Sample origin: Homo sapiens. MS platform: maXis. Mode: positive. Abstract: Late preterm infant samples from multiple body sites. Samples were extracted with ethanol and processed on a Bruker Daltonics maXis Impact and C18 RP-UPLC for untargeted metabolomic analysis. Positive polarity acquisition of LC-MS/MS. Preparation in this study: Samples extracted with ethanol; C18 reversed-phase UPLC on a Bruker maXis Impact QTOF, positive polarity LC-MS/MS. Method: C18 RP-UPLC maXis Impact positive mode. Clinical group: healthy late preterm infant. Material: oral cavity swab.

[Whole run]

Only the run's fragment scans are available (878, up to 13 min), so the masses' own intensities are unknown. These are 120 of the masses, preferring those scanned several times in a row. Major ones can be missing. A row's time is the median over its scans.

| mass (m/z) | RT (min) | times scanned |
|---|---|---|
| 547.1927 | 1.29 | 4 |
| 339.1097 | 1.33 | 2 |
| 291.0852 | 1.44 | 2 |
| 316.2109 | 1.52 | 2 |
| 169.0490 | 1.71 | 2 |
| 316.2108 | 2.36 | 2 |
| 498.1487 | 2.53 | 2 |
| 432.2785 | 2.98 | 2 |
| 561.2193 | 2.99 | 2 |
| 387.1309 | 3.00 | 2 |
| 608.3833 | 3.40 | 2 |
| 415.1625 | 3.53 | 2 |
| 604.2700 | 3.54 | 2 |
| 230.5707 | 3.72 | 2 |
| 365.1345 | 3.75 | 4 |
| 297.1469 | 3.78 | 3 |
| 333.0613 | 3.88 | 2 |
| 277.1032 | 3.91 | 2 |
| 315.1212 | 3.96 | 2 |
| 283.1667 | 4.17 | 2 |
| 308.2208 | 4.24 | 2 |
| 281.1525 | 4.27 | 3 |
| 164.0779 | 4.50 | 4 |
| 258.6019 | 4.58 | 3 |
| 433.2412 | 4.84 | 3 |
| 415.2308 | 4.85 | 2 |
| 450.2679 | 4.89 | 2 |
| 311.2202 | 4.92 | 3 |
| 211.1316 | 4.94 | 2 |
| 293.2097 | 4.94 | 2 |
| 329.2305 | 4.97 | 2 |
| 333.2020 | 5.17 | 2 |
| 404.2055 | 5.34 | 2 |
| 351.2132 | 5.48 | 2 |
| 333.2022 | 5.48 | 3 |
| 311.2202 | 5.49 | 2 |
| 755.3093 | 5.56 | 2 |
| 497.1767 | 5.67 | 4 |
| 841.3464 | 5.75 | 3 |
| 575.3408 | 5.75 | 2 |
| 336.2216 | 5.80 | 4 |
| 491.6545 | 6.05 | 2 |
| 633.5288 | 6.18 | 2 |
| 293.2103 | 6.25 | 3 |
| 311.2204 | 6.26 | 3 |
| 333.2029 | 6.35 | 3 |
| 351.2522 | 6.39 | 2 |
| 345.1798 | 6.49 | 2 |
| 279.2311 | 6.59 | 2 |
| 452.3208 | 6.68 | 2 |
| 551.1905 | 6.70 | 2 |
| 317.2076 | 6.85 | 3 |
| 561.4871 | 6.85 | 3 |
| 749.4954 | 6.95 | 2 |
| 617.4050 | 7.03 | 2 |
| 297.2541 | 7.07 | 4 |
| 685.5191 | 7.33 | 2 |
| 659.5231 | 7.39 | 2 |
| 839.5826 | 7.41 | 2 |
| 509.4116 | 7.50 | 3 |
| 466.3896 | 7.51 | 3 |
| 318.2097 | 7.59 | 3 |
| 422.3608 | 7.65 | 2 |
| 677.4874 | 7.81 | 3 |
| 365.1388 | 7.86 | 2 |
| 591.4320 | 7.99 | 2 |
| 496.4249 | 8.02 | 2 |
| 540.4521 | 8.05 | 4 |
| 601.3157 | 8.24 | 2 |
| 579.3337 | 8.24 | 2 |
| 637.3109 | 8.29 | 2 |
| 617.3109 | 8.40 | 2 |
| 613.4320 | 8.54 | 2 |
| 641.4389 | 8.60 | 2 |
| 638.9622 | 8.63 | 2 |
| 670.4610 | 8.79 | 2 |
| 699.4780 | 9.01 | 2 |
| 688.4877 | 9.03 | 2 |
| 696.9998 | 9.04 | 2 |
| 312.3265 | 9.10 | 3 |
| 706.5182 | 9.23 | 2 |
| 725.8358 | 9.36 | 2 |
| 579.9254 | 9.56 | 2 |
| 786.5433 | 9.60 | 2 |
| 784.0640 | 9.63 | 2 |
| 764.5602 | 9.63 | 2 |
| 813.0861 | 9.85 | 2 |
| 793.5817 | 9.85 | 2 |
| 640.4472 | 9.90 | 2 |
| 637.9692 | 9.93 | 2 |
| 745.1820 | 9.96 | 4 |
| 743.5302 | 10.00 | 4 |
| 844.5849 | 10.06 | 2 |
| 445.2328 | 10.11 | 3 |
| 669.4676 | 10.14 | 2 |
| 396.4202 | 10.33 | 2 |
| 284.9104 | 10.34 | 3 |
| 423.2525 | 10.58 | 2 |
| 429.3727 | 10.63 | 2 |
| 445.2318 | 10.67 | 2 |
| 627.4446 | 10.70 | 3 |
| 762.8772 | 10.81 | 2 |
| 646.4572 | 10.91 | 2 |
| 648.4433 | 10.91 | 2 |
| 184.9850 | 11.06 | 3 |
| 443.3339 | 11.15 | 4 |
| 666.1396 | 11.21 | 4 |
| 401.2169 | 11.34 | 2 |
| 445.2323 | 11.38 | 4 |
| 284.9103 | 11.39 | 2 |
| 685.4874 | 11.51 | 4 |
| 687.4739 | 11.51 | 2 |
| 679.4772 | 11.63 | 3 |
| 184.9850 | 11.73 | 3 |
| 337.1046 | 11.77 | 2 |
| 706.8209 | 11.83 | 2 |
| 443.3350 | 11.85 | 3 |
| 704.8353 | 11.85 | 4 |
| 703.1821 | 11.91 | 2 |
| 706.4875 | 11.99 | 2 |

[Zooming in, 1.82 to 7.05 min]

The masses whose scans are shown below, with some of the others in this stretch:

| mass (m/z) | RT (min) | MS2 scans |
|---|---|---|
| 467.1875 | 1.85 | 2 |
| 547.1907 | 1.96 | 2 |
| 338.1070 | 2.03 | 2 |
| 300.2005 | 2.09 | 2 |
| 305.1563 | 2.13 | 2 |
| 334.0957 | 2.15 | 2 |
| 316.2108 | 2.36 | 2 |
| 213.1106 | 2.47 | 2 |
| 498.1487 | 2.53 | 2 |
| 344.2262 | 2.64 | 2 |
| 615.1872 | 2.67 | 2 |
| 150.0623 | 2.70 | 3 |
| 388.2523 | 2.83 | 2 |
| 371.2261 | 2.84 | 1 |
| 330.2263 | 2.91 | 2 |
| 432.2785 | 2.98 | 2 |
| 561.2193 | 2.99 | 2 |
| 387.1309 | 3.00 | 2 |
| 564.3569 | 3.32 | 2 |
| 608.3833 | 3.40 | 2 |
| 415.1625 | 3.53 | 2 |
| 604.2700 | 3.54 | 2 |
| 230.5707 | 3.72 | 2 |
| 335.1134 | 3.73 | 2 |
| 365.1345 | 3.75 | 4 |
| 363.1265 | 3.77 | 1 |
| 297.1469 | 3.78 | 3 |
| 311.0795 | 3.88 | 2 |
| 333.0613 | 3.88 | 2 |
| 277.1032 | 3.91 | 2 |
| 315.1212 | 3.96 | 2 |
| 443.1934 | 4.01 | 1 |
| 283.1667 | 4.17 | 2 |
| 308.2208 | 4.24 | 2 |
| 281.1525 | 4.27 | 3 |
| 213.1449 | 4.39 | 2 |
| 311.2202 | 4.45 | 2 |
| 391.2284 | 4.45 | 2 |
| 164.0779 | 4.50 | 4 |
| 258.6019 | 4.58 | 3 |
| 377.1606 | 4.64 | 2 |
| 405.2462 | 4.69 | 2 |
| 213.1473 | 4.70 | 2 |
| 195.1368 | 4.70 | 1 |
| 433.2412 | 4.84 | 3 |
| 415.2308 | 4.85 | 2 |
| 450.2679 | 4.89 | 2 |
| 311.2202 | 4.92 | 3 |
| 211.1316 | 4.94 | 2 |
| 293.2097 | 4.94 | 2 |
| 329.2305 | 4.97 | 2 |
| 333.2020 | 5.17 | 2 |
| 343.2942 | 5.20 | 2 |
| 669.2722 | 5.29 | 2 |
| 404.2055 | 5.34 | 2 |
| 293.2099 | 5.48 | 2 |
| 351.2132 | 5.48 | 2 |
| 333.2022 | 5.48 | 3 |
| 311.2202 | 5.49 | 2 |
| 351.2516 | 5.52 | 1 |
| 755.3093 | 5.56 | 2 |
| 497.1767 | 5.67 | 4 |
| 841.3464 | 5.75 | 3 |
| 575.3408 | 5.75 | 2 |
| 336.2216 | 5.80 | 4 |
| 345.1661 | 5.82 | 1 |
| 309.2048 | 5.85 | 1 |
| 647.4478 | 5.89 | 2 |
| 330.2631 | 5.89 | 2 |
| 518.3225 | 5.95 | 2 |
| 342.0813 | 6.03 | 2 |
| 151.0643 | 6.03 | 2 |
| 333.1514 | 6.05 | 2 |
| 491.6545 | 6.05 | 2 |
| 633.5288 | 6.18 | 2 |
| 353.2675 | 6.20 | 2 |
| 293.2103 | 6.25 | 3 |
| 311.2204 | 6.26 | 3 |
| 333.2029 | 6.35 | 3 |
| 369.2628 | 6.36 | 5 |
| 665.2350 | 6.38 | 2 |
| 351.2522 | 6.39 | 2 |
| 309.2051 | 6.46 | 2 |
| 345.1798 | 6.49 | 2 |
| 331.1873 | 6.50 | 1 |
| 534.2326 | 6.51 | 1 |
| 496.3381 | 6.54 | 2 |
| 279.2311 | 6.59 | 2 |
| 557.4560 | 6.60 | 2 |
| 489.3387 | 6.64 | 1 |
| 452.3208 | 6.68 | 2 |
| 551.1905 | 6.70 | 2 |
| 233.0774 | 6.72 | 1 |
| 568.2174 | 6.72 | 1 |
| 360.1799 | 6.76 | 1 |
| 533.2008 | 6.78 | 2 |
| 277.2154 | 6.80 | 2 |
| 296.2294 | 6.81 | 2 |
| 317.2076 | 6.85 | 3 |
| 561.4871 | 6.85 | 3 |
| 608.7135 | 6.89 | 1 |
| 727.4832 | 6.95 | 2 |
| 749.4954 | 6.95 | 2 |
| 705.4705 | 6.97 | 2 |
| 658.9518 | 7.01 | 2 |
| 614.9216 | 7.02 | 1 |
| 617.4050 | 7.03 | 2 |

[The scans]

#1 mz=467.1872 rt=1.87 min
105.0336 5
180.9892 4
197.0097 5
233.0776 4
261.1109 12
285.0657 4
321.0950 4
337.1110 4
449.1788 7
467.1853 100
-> Ion formula probably C21H32NaO10+. Estimated probability 0.75.
Fragment ions: m/z 105.0336 C7H5O+ | m/z 233.0776 C11H14NaO4+ | m/z 261.1109 C15H17O4+ | m/z 321.0950 C14H18NaO7+ | m/z 449.1788 C21H30NaO9+ loss of H2O | m/z 467.1853 C21H32NaO10+ precursor

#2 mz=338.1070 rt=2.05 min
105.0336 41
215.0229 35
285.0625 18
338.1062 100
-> Ion formula probably C18H18NaO5+. What was isolated is the M+1 isotope of that ion.

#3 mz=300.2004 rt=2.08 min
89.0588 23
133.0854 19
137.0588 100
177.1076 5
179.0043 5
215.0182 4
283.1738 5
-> C12H26O7, seen as [M+NH4]+; assigned to Hexaethylene glycol, OCCOCCOCCOCCOCCOCCO. Estimated probability 0.94. Class: Organooxygen compounds.
Fragment ions: m/z 89.0588 C4H9O2+ from *CCOCCO | m/z 133.0854 C6H13O3+ from *CCOCCOCCO | m/z 137.0588 C8H9O2+ | m/z 283.1738 C12H27O7+ loss of NH3
Possible structures for C12H26O7 [M+NH4]+ (probability): 0.94 Hexaethylene glycol, OCCOCCOCCOCCOCCOCCO | 0.06 not listed

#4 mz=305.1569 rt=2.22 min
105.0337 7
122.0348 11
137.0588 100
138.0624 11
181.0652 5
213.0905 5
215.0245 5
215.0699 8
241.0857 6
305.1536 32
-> Appears at about the same time as scan 3, and together they fit one molecule, C12H26O7, as [M+NH4]+ there and [M+Na]+ here. So this ion is probably C12H26NaO7+.
Fragment ions: m/z 105.0337 C7H5O+ | m/z 137.0588 C8H9O2+ | m/z 305.1536 C12H26NaO7+ precursor

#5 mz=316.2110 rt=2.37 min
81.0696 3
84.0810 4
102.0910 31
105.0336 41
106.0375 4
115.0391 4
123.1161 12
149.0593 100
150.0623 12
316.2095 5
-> Likely formula C16H29NO5 ([M+H]+, ion C16H30NO5+). A better scan would help confirm this. Estimated probability 0.84.
Fragment ions: m/z 102.0910 C5H12NO+ | m/z 105.0336 C7H5O+ | m/z 115.0391 C5H7O3+ | m/z 123.1161 C9H15+ | m/z 149.0593 C9H9O2+ | m/z 316.2095 C16H30NO5+ precursor
Possible structures for C16H29NO5 [M+H]+ (probability): 0.09 COC(=O)CCC(=O)OCCN1C(C)(C)CC(O)CC1(C)C | 0.03 CC1(C)CC(OC(=O)CCCC(=O)O)CC(C)(C)N1CCO (in silico) | 0.88 not listed

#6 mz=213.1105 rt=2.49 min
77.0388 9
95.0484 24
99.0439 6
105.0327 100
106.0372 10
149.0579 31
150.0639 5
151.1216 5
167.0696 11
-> Likely formula C11H16O4 ([M+H]+, ion C11H17O4+). Estimated probability 0.84.
Fragment ions: m/z 77.0388 C6H5+ | m/z 95.0484 C6H7O+ | m/z 99.0439 C5H7O2+ | m/z 105.0327 C7H5O+ | m/z 167.0696 C9H11O3+ loss of C2H6O
Possible structures for C11H16O4 [M+H]+ (probability): 0.10 4-(3-hydroxypropyl)-2,6-dimethoxyphenol, COc1cc(CCCO)cc(OC)c1O | 0.04 2-[2-hydroxyethoxy(phenyl)methoxy]ethanol, OCCOC(OCCO)c1ccccc1 | 0.86 not listed

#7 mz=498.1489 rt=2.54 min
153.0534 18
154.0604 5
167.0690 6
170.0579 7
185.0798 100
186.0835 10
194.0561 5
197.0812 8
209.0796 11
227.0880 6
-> Ion formula probably C19H29N3NaO9S+. This ion alone may not settle the call. Estimated probability 0.72.
Fragment ions: m/z 153.0534 C8H9O3+ | m/z 154.0604 C6H8N3O2+ | m/z 167.0690 C9H11O3+ | m/z 170.0579 C9H9NNaO+ | m/z 185.0798 C9H13O4+ | m/z 194.0561 C8H8N3O3+ | m/z 197.0812 C10H13O4+ | m/z 209.0796 C11H13O4+

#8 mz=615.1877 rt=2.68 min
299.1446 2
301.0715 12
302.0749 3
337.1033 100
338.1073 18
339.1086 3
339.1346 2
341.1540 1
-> Unknown.

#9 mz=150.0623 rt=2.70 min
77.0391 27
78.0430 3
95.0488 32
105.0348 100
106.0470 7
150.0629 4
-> Composition C9H9O2+; not identified further. What was isolated is the M+1 isotope of that ion.

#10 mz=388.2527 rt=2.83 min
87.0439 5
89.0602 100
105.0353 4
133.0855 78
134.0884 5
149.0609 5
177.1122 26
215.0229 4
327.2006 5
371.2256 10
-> Likely Octaethylene glycol, OCCOCCOCCOCCOCCOCCOCCOCCO (C16H34O9, [M+NH4]+). Estimated probability 0.89. Class: Organooxygen compounds.
Fragment ions: m/z 87.0439 C4H7O2+ | m/z 89.0602 C4H9O2+ from *CCOCCO | m/z 133.0855 C6H13O3+ from *CCOCCOCCO | m/z 177.1122 C8H17O4+ from *CCOCCOCCOCCO | m/z 327.2006 C14H31O8+ from *OCCOCCOCCOCCOCCOCCOCCO | m/z 371.2256 C16H35O9+ loss of NH3
Possible structures for C16H34O9 [M+NH4]+ (probability): 0.89 Octaethylene glycol, OCCOCCOCCOCCOCCOCCOCCOCCO | 0.11 not listed

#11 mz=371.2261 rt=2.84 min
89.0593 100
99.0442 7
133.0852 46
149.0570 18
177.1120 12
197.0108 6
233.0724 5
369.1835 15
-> Appears at about the same time as scan 10, and together they fit one molecule, C16H34O9, as [M+NH4]+ there and [M+H]+ here. Likely Octaethylene glycol, OCCOCCOCCOCCOCCOCCOCCOCCO (C16H34O9, [M+H]+). Estimated probability 0.89. Class: Organooxygen compounds.
Fragment ions: m/z 89.0593 C4H9O2+ from *CCOCCO | m/z 99.0442 C5H7O2+ | m/z 133.0852 C6H13O3+ from *CCOCCOCCO | m/z 177.1120 C8H17O4+ from *CCOCCOCCOCCO
Possible structures for C16H34O9 [M+H]+ (probability): 0.89 Octaethylene glycol, OCCOCCOCCOCCOCCOCCOCCOCCO | 0.11 not listed

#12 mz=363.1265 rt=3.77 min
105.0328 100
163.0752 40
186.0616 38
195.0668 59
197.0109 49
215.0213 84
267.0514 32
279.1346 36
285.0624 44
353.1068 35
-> Unknown.

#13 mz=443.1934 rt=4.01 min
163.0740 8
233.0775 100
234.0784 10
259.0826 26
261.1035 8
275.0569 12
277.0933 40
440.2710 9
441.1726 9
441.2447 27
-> Unassigned.

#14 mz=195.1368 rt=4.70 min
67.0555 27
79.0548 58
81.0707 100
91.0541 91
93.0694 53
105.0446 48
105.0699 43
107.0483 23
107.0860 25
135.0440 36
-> Composition C12H19O2+; not identified further. Estimated probability 1.00.
Fragment ions: m/z 79.0548 C6H7+ | m/z 91.0541 C7H7+ | m/z 93.0694 C7H9+ | m/z 105.0699 C8H9+ loss of C4H10O2 | m/z 107.0483 C7H7O+ loss of C5H12O | m/z 107.0860 C8H11+ loss of C4H8O2

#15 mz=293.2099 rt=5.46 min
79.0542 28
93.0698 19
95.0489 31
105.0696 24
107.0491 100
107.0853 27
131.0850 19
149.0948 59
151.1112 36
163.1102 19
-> Composition C18H29O3+; not identified further. Estimated probability 1.00.
Fragment ions: m/z 79.0542 C6H7+ | m/z 93.0698 C7H9+ | m/z 95.0489 C6H7O+ | m/z 105.0696 C8H9+ | m/z 107.0491 C7H7O+ | m/z 107.0853 C8H11+ | m/z 131.0850 C10H11+ | m/z 149.0948 C10H13O+ | m/z 151.1112 C10H15O+

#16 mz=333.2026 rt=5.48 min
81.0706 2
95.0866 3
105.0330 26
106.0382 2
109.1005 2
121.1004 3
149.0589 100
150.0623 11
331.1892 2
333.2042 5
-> Composition C18H30NaO4+; not identified further. This ion alone may not settle the call. Estimated probability 0.95.
Fragment ions: m/z 105.0330 C7H5O+ | m/z 149.0589 C9H9O2+ | m/z 333.2042 C18H30NaO4+ precursor

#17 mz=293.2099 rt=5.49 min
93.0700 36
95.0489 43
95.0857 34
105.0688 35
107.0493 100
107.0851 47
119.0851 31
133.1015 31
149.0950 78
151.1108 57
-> Composition C18H29O3+; not identified further. Estimated probability 1.00.
Fragment ions: m/z 93.0700 C7H9+ | m/z 95.0489 C6H7O+ | m/z 95.0857 C7H11+ | m/z 105.0688 C8H9+ | m/z 107.0493 C7H7O+ | m/z 107.0851 C8H11+ | m/z 119.0851 C9H11+ | m/z 133.1015 C10H13+ | m/z 149.0950 C10H13O+ | m/z 151.1108 C10H15O+

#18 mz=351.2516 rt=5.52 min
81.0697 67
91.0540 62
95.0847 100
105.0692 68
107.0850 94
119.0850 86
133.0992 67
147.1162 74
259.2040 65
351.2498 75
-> Likely formula C21H34O4 ([M+H]+, ion C21H35O4+). Estimated probability 0.90.
Fragment ions: m/z 81.0697 C6H9+ | m/z 91.0540 C7H7+ | m/z 95.0847 C7H11+ | m/z 105.0692 C8H9+ | m/z 107.0850 C8H11+ | m/z 119.0850 C9H11+ | m/z 147.1162 C11H15+ | m/z 259.2040 C18H27O+ loss of C3H8O3 | m/z 351.2498 C21H35O4+ precursor
Possible structures for C21H34O4 [M+H]+ (probability): 0.13 Tetrahydrocorticosterone, CC12CC(O)C3C(CCC4CC(O)CCC43C)C1CCC2C(=O)CO | 0.87 not listed

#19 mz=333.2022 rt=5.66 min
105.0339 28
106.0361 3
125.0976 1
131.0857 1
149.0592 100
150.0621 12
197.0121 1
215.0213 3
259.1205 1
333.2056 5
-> Composition C18H30NaO4+; not identified further. This ion alone may not settle the call. Estimated probability 0.96.
Fragment ions: m/z 105.0339 C7H5O+ | m/z 149.0592 C9H9O2+ | m/z 333.2056 C18H30NaO4+ precursor

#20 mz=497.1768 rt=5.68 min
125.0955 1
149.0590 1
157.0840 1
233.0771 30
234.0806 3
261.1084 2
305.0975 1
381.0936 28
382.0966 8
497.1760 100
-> Likely formula C25H30O9 ([M+Na]+, ion C25H30NaO9+). Estimated probability 0.92. Class: Benzene and substituted derivatives.
Fragment ions: m/z 149.0590 C9H9O2+ | m/z 157.0840 C6H14NaO3+ | m/z 233.0771 C11H14NaO4+ | m/z 261.1084 C13H18NaO4+ | m/z 305.0975 C14H18NaO6+ | m/z 381.0936 C19H18NaO7+ | m/z 497.1760 C25H30NaO9+ precursor

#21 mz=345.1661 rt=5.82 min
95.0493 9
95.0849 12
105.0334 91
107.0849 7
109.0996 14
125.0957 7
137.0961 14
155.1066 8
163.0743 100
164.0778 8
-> Small ions: 155.1066 C9H15O2+, 137.0961 C9H13O+, 125.0957 C8H13O+, 107.0849 C8H11+, 95.0849 C7H11+, 95.0493 C6H7O+.

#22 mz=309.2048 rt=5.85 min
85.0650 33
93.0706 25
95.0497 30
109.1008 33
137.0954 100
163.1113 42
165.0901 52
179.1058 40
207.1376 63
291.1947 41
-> Composition C18H29O4+; not identified further. Estimated probability 1.00.
Fragment ions: m/z 85.0650 C5H9O+ | m/z 93.0706 C7H9+ | m/z 95.0497 C6H7O+ | m/z 109.1008 C8H13+ | m/z 137.0954 C9H13O+ | m/z 163.1113 C11H15O+ | m/z 165.0901 C10H13O2+ | m/z 179.1058 C11H15O2+ | m/z 207.1376 C13H19O2+ | m/z 291.1947 C18H27O3+ loss of H2O

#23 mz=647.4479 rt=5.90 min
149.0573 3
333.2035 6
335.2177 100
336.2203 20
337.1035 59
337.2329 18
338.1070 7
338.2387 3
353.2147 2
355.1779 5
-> Composition C36H64NaO8+; not identified further. Estimated probability 0.98.
Fragment ions: m/z 333.2035 C18H30NaO4+ | m/z 335.2177 C18H32NaO4+ | m/z 337.2329 C18H34NaO4+

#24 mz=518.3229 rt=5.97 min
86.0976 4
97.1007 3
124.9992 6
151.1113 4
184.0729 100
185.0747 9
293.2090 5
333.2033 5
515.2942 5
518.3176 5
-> Likely the lipid LPC 18:3 (C26H48NO7P, [M+H]+). Estimated probability 0.80.
Fragment ions: m/z 124.9992 C2H6O4P+ | m/z 184.0729 C5H15NO4P+

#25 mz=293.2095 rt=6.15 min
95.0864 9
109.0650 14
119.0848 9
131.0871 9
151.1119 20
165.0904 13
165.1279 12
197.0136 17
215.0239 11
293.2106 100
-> Composition C18H29O3+; not identified further. Estimated probability 0.98.
Fragment ions: m/z 109.0650 C7H9O+ | m/z 119.0848 C9H11+ | m/z 151.1119 C10H15O+ | m/z 165.0904 C10H13O2+ | m/z 165.1279 C11H17O+ | m/z 293.2106 C18H29O3+ precursor

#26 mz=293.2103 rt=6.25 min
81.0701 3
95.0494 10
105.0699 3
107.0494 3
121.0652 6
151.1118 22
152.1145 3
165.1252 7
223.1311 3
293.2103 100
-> Composition C18H29O3+; not identified further. Estimated probability 1.00.
Fragment ions: m/z 81.0701 C6H9+ | m/z 95.0494 C6H7O+ | m/z 105.0699 C8H9+ | m/z 107.0494 C7H7O+ | m/z 121.0652 C8H9O+ | m/z 151.1118 C10H15O+ | m/z 293.2103 C18H29O3+ precursor

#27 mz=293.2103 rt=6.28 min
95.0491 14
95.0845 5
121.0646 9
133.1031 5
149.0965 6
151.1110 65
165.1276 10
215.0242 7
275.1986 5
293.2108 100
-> Composition C18H29O3+; not identified further. Estimated probability 1.00.
Fragment ions: m/z 95.0491 C6H7O+ | m/z 95.0845 C7H11+ | m/z 121.0646 C8H9O+ | m/z 149.0965 C10H13O+ | m/z 151.1110 C10H15O+ | m/z 165.1276 C11H17O+ | m/z 293.2108 C18H29O3+ precursor

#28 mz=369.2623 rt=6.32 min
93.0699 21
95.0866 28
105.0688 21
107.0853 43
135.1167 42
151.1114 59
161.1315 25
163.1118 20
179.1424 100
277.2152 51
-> Likely formula C21H36O5 ([M+H]+, ion C21H37O5+). Estimated probability 0.77.
Fragment ions: m/z 93.0699 C7H9+ | m/z 105.0688 C8H9+ | m/z 107.0853 C8H11+ | m/z 135.1167 C10H15+ | m/z 151.1114 C10H15O+ | m/z 161.1315 C12H17+ | m/z 163.1118 C11H15O+ | m/z 179.1424 C12H19O+ | m/z 277.2152 C18H29O2+ loss of C3H8O3

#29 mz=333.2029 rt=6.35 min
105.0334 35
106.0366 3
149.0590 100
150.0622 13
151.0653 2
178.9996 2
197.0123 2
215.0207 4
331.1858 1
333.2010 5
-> Composition C18H30NaO4+; not identified further. This ion alone may not settle the call. Estimated probability 0.96.
Fragment ions: m/z 105.0334 C7H5O+ | m/z 149.0590 C9H9O2+ | m/z 333.2010 C18H30NaO4+ precursor

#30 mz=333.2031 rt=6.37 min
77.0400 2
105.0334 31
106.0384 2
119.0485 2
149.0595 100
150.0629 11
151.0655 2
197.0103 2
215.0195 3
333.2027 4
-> Composition C18H30NaO4+; not identified further. This ion alone may not settle the call. Estimated probability 0.92.
Fragment ions: m/z 105.0334 C7H5O+ | m/z 149.0595 C9H9O2+ | m/z 333.2027 C18H30NaO4+ precursor

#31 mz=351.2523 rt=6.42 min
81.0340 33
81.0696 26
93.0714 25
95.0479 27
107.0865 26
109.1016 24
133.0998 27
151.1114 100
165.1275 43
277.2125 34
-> Elutes with scan 28, and together they fit one molecule, C21H36O5, as [M+H]+ there and [M+H-H2O]+ here. The ion is then C21H35O4+.
Fragment ions: m/z 81.0340 C5H5O+ | m/z 81.0696 C6H9+ | m/z 109.1016 C8H13+ | m/z 151.1114 C10H15O+ | m/z 165.1275 C11H17O+

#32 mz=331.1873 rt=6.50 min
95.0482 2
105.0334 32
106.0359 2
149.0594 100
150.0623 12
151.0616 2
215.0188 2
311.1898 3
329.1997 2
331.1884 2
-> Tentatively 2-(2-heptoxyethoxy)ethyl benzoate, CCCCCCCOCCOCCOC(=O)c1ccccc1 (C18H28O4, [M+Na]+). Estimated probability 0.58.
Fragment ions: m/z 105.0334 C7H5O+ | m/z 149.0594 C9H9O2+ | m/z 331.1884 C18H28NaO4+ precursor
Possible structures for C18H28O4 [M+Na]+ (probability): 0.58 2-(2-heptoxyethoxy)ethyl benzoate, CCCCCCCOCCOCCOC(=O)c1ccccc1 | 0.42 not listed

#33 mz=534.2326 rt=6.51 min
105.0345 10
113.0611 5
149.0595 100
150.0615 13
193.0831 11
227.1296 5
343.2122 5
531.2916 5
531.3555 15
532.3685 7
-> Likely formula C27H32O10 ([M+NH4]+, ion C27H36NO10+). Estimated probability 0.85. Class: Benzene and substituted derivatives. A better scan would help confirm this.
Fragment ions: m/z 149.0595 C9H9O2+ | m/z 343.2122 C18H31O6+
Possible structures for C27H32O10 [M+NH4]+ (probability): 0.13 O=C(CCCC(=O)OCCOCCOC(=O)c1ccccc1)OCCOCCOC(=O)c1ccccc1 (in silico) | 0.03 CC(CC(=O)OCCOCCOC(=O)c1ccccc1)C(=O)OCCOCCOC(=O)c1ccccc1 (in silico) | 0.84 not listed

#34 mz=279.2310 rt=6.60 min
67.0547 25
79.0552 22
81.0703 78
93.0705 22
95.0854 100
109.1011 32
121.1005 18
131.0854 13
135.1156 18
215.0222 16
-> Likely the lipid FA 18:3 (C18H30O2, [M+H]+). Estimated probability 0.81.
Fragment ions: m/z 67.0547 C5H7+ | m/z 81.0703 C6H9+ | m/z 93.0705 C7H9+ | m/z 95.0854 C7H11+ | m/z 109.1011 C8H13+ | m/z 121.1005 C9H13+ | m/z 131.0854 C10H11+ | m/z 135.1156 C10H15+

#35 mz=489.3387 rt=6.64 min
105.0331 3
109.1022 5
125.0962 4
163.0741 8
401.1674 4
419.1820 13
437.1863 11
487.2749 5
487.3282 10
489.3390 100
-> Small ions: 125.0962 C8H13O+.

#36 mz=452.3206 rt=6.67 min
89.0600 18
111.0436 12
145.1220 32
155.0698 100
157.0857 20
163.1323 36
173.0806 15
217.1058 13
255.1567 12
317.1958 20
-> Tentatively Bis[2-(2-butoxyethoxy)ethyl] hexandioate, CCCCOCCOCCOC(=O)CCCCC(=O)OCCOCCOCCCC (C22H42O8, [M+NH4]+). Estimated probability 0.67.
Fragment ions: m/z 89.0600 C4H9O2+ | m/z 111.0436 C6H7O2+ | m/z 145.1220 C8H17O2+ | m/z 155.0698 C8H11O3+ | m/z 157.0857 C8H13O3+ | m/z 163.1323 C8H19O3+ | m/z 173.0806 C8H13O4+ | m/z 217.1058 C10H17O5+
Possible structures for C22H42O8 [M+NH4]+ (probability): 0.67 Bis[2-(2-butoxyethoxy)ethyl] hexandioate, CCCCOCCOCCOC(=O)CCCCC(=O)OCCOCCOCCCC | 0.05 bis[2-[2-(2-methylpropoxy)ethoxy]ethyl] hexanedioate, CC(C)COCCOCCOC(=O)CCCCC(=O)OCCOCCOCC(C)C | 0.28 not listed

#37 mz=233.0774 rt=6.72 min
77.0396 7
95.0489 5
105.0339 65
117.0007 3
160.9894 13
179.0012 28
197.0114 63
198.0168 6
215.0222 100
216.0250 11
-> Composition C11H14NaO4+; not identified further. This ion alone may not settle the call. Some main peaks are unassigned, so the spectrum may be mixed.

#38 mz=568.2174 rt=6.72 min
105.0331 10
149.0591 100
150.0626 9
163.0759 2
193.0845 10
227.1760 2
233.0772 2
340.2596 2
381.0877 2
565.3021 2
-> Likely formula C30H30O10 ([M+NH4]+, ion C30H34NO10+). Estimated probability 0.89. Class: Benzene and substituted derivatives. A better scan would help confirm this.
Fragment ions: m/z 105.0331 C7H5O+ | m/z 149.0591 C9H9O2+ | m/z 193.0845 C11H13O3+
Possible structures for C30H30O10 [M+NH4]+ (probability): 0.12 O=C(OCCOCCOC(=O)c1ccccc1C(=O)OCCOCCOC(=O)c1ccccc1)c1ccccc1 (in silico) | 0.05 O=C(OCCOCCOC(=O)c1ccc(C(=O)OCCOCCOC(=O)c2ccccc2)cc1)c1ccccc1 (in silico) | 0.83 not listed

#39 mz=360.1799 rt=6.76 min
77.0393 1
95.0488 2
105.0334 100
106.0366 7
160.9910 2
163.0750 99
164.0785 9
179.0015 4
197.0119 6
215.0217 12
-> Tentatively Di(propylene glycol) dibenzoate, CC(COCC(C)OC(=O)c1ccccc1)OC(=O)c1ccccc1 (C20H22O5, [M+NH4]+). Estimated probability 0.62. Class: Benzene and substituted derivatives.
Fragment ions: m/z 105.0334 C7H5O+ | m/z 163.0750 C10H11O2+
Possible structures for C20H22O5 [M+NH4]+ (probability): 0.62 Di(propylene glycol) dibenzoate, CC(COCC(C)OC(=O)c1ccccc1)OC(=O)c1ccccc1 | 0.14 2-(2-benzoyloxypropoxy)propyl benzoate, CC(COC(=O)c1ccccc1)OCC(C)OC(=O)c1ccccc1 | 0.06 2-(1-benzoyloxypropan-2-yloxy)propyl benzoate, CC(COC(=O)c1ccccc1)OC(C)COC(=O)c1ccccc1 | 0.04 3-(3-benzoyloxypropoxy)propyl benzoate, O=C(OCCCOCCCOC(=O)c1ccccc1)c1ccccc1 | 0.14 not listed

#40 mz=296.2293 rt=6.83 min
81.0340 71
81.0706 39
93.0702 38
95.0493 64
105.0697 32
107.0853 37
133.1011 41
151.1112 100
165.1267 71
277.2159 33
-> A weak lead: FA 18:3;O, C18H30O3, [M+H]+. What was isolated is the M+1 isotope of that ion. Estimated probability 0.65.

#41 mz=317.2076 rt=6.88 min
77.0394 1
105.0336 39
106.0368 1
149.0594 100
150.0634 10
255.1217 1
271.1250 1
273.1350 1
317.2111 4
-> A weak lead: FA 18:3;O, C18H30O3, [M+Na]+. This ion alone may not settle the call. Estimated probability 0.65.
Fragment ions: m/z 105.0336 C7H5O+ | m/z 149.0594 C9H9O2+ | m/z 317.2111 C18H30NaO3+ precursor

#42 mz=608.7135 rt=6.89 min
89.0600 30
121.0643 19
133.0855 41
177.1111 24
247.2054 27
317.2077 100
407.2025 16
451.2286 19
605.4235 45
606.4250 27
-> Small ions: 133.0855 C6H13O3+, 121.0643 C8H9O+, 89.0600 C4H9O2+.

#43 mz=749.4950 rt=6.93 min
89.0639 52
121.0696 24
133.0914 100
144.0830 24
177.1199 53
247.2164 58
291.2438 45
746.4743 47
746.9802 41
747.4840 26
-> No annotation.

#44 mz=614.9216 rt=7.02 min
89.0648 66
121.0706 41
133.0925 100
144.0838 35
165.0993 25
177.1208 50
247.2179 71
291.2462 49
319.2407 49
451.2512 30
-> Not annotated.

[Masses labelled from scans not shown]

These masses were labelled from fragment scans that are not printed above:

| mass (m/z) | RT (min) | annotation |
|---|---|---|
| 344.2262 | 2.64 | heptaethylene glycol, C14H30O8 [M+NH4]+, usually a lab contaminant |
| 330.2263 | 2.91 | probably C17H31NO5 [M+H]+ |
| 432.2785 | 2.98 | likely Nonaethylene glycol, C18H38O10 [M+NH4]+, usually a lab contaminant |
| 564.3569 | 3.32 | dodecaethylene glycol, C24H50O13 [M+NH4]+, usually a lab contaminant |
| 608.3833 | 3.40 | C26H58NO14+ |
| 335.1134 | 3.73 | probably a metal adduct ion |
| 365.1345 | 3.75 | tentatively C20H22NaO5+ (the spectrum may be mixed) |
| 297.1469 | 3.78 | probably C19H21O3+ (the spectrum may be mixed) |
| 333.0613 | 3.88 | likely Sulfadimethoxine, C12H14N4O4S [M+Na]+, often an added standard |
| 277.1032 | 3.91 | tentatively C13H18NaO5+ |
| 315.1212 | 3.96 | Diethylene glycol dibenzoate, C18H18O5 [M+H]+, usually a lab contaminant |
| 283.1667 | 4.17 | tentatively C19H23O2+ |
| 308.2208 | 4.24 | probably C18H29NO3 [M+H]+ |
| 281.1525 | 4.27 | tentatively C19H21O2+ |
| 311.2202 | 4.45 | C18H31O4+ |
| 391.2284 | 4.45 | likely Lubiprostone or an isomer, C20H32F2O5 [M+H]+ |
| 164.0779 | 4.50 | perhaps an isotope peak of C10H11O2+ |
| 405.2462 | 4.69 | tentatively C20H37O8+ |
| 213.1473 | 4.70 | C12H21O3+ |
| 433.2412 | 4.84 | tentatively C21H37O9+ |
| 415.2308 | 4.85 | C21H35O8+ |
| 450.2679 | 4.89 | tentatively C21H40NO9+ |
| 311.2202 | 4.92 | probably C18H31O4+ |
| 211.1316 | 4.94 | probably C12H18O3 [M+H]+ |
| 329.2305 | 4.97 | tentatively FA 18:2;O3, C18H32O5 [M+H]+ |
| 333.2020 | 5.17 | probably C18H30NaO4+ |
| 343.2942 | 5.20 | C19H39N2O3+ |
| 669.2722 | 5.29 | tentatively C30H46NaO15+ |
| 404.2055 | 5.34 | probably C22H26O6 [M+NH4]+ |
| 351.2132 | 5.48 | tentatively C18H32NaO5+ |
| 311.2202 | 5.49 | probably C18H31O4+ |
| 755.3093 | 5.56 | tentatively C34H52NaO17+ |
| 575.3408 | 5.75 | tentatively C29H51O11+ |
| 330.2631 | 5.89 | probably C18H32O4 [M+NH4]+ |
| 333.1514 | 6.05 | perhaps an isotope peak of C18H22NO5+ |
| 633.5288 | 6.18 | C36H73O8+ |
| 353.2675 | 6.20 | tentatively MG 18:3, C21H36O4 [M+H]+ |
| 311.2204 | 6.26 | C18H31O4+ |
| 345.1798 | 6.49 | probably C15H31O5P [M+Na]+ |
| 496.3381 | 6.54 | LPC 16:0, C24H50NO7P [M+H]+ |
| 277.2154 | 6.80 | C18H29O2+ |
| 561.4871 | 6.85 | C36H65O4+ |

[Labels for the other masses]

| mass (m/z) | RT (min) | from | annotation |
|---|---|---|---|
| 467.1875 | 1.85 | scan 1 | tentatively C21H32NaO10+ |
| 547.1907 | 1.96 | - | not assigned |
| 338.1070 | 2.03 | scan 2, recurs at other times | perhaps an isotope peak of C18H18NaO5+ (perhaps background, or a peak's tail) |
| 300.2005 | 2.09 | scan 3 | Hexaethylene glycol, C12H26O7 [M+NH4]+, usually a lab contaminant |
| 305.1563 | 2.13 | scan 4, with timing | probably [M+Na]+ of the molecule that gives 300.2005 (Hexaethylene glycol), usually a lab contaminant |
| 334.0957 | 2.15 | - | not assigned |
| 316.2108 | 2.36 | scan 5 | probably C16H29NO5 [M+H]+ |
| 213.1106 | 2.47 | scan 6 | probably C11H16O4 [M+H]+ |
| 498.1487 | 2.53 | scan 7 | tentatively C19H29N3NaO9S+ |
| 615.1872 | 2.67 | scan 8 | not assigned |
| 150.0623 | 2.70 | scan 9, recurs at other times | perhaps an isotope peak of C9H9O2+ (perhaps background, or a peak's tail) |
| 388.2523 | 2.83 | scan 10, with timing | probably [M+NH4]+ of the molecule that gives 371.2261 (likely Octaethylene glycol), usually a lab contaminant |
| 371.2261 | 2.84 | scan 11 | likely Octaethylene glycol, C16H34O9 [M+H]+, usually a lab contaminant |
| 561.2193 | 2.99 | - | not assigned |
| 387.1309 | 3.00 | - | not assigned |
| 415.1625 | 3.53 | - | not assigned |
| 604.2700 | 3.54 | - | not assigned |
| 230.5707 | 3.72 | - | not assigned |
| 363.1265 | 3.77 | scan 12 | not assigned |
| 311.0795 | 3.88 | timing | probably [M+H]+ of the molecule that gives 333.0613 (likely Sulfadimethoxine), often an added standard |
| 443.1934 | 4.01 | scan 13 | not assigned |
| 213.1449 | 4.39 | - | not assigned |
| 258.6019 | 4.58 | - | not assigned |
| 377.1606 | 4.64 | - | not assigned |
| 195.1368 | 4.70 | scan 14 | C12H19O2+ |
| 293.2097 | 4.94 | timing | probably [M+H-2H2O]+ of the molecule that gives 329.2305 (tentatively FA 18:2;O3) |
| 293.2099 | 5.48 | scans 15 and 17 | C18H29O3+ |
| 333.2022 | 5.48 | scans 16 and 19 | probably C18H30NaO4+ |
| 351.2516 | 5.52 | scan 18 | probably C21H34O4 [M+H]+ |
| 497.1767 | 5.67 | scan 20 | probably C25H30O9 [M+Na]+ |
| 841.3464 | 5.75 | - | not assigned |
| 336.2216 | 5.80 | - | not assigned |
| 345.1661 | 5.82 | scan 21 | not assigned |
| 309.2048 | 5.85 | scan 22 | C18H29O4+ |
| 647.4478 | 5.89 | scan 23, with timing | probably [2M+Na]+ of the molecule that gives 330.2631 (C18H32O4) |
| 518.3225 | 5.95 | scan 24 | likely LPC 18:3, C26H48NO7P [M+H]+ |
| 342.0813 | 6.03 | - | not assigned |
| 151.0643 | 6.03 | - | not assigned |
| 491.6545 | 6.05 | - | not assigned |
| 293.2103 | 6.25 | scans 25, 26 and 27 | C18H29O3+ |
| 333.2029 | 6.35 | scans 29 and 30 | probably C18H30NaO4+ |
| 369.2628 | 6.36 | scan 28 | probably C21H36O5 [M+H]+ |
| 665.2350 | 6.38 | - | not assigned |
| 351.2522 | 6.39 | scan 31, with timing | probably [M+H-H2O]+ of the molecule that gives 369.2628 (C21H36O5) |
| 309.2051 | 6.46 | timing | probably [M+H]+ of the molecule that gives 331.1873 (tentatively 2-(2-heptoxyethoxy)ethyl benzoate), usually a lab contaminant |
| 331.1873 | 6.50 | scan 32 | tentatively 2-(2-heptoxyethoxy)ethyl benzoate, C18H28O4 [M+Na]+, usually a lab contaminant |
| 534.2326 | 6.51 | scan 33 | probably C27H32O10 [M+NH4]+ |
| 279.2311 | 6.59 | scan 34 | likely FA 18:3, C18H30O2 [M+H]+ |
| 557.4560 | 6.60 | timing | probably [2M+H]+ of the molecule that gives 279.2311 (likely FA 18:3) |
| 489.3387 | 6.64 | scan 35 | not assigned |
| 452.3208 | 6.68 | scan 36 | tentatively Bis[2-(2-butoxyethoxy)ethyl] hexandioate, C22H42O8 [M+NH4]+, usually a lab contaminant |
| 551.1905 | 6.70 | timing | probably [M+H]+ of the molecule that gives 568.2174 (C30H30O10) |
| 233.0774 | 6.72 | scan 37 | probably C11H14NaO4+ (the spectrum may be mixed) |
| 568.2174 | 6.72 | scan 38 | probably C30H30O10 [M+NH4]+ |
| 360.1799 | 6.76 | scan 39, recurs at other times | tentatively Di(propylene glycol) dibenzoate, C20H22O5 [M+NH4]+, usually a lab contaminant (perhaps background, or a peak's tail) |
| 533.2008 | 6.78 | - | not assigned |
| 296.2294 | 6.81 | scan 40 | perhaps an isotope peak of C18H31O3+ |
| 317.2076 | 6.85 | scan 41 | tentatively FA 18:3;O, C18H30O3 [M+Na]+ |
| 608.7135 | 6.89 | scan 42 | not assigned |
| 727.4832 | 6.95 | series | likely a PEG-type polymer or detergent, one of a series with steps of C2H4O |
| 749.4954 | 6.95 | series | likely a PEG-type polymer or detergent, one of a series with steps of C2H4O |
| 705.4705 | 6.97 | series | likely a PEG-type polymer or detergent, one of a series with steps of C2H4O |
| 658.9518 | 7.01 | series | likely a PEG-type polymer or detergent, one of a series with steps of C2H4O |
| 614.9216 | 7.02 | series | likely a PEG-type polymer or detergent, one of a series with steps of C2H4O |
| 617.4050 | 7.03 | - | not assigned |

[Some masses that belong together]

- At 2.09 min, 2 masses probably come from one molecule, Hexaethylene glycol (C12H26O7), usually a lab contaminant: 300.2005 [M+NH4]+ and 305.1563 [M+Na]+.
- At 2.84 min, 2 masses probably come from one molecule, likely Octaethylene glycol (C16H34O9), usually a lab contaminant: 371.2261 [M+H]+ and 388.2523 [M+NH4]+.
- At 3.88 min, 2 masses probably come from one molecule, likely Sulfadimethoxine (C12H14N4O4S), often an added standard: 333.0613 [M+Na]+ and 311.0795 [M+H]+.
- At 4.97 min, 2 masses probably come from one molecule, tentatively FA 18:2;O3 (C18H32O5): 329.2305 [M+H]+ and 293.2097 [M+H-2H2O]+.
- At 5.89 min, 2 masses probably come from one molecule, C18H32O4: 330.2631 [M+NH4]+ and 647.4478 [2M+Na]+.
- At 6.36 min, 2 masses probably come from one molecule, C21H36O5: 369.2628 [M+H]+ and 351.2522 [M+H-H2O]+.
- At 6.50 min, 2 masses probably come from one molecule, tentatively 2-(2-heptoxyethoxy)ethyl benzoate (C18H28O4), usually a lab contaminant: 331.1873 [M+Na]+ and 309.2051 [M+H]+.
- At 6.59 min, 2 masses probably come from one molecule, likely FA 18:3 (C18H30O2): 279.2311 [M+H]+ and 557.4560 [2M+H]+.
- At 6.72 min, 2 masses probably come from one molecule, C30H30O10: 568.2174 [M+NH4]+ and 551.1905 [M+H]+.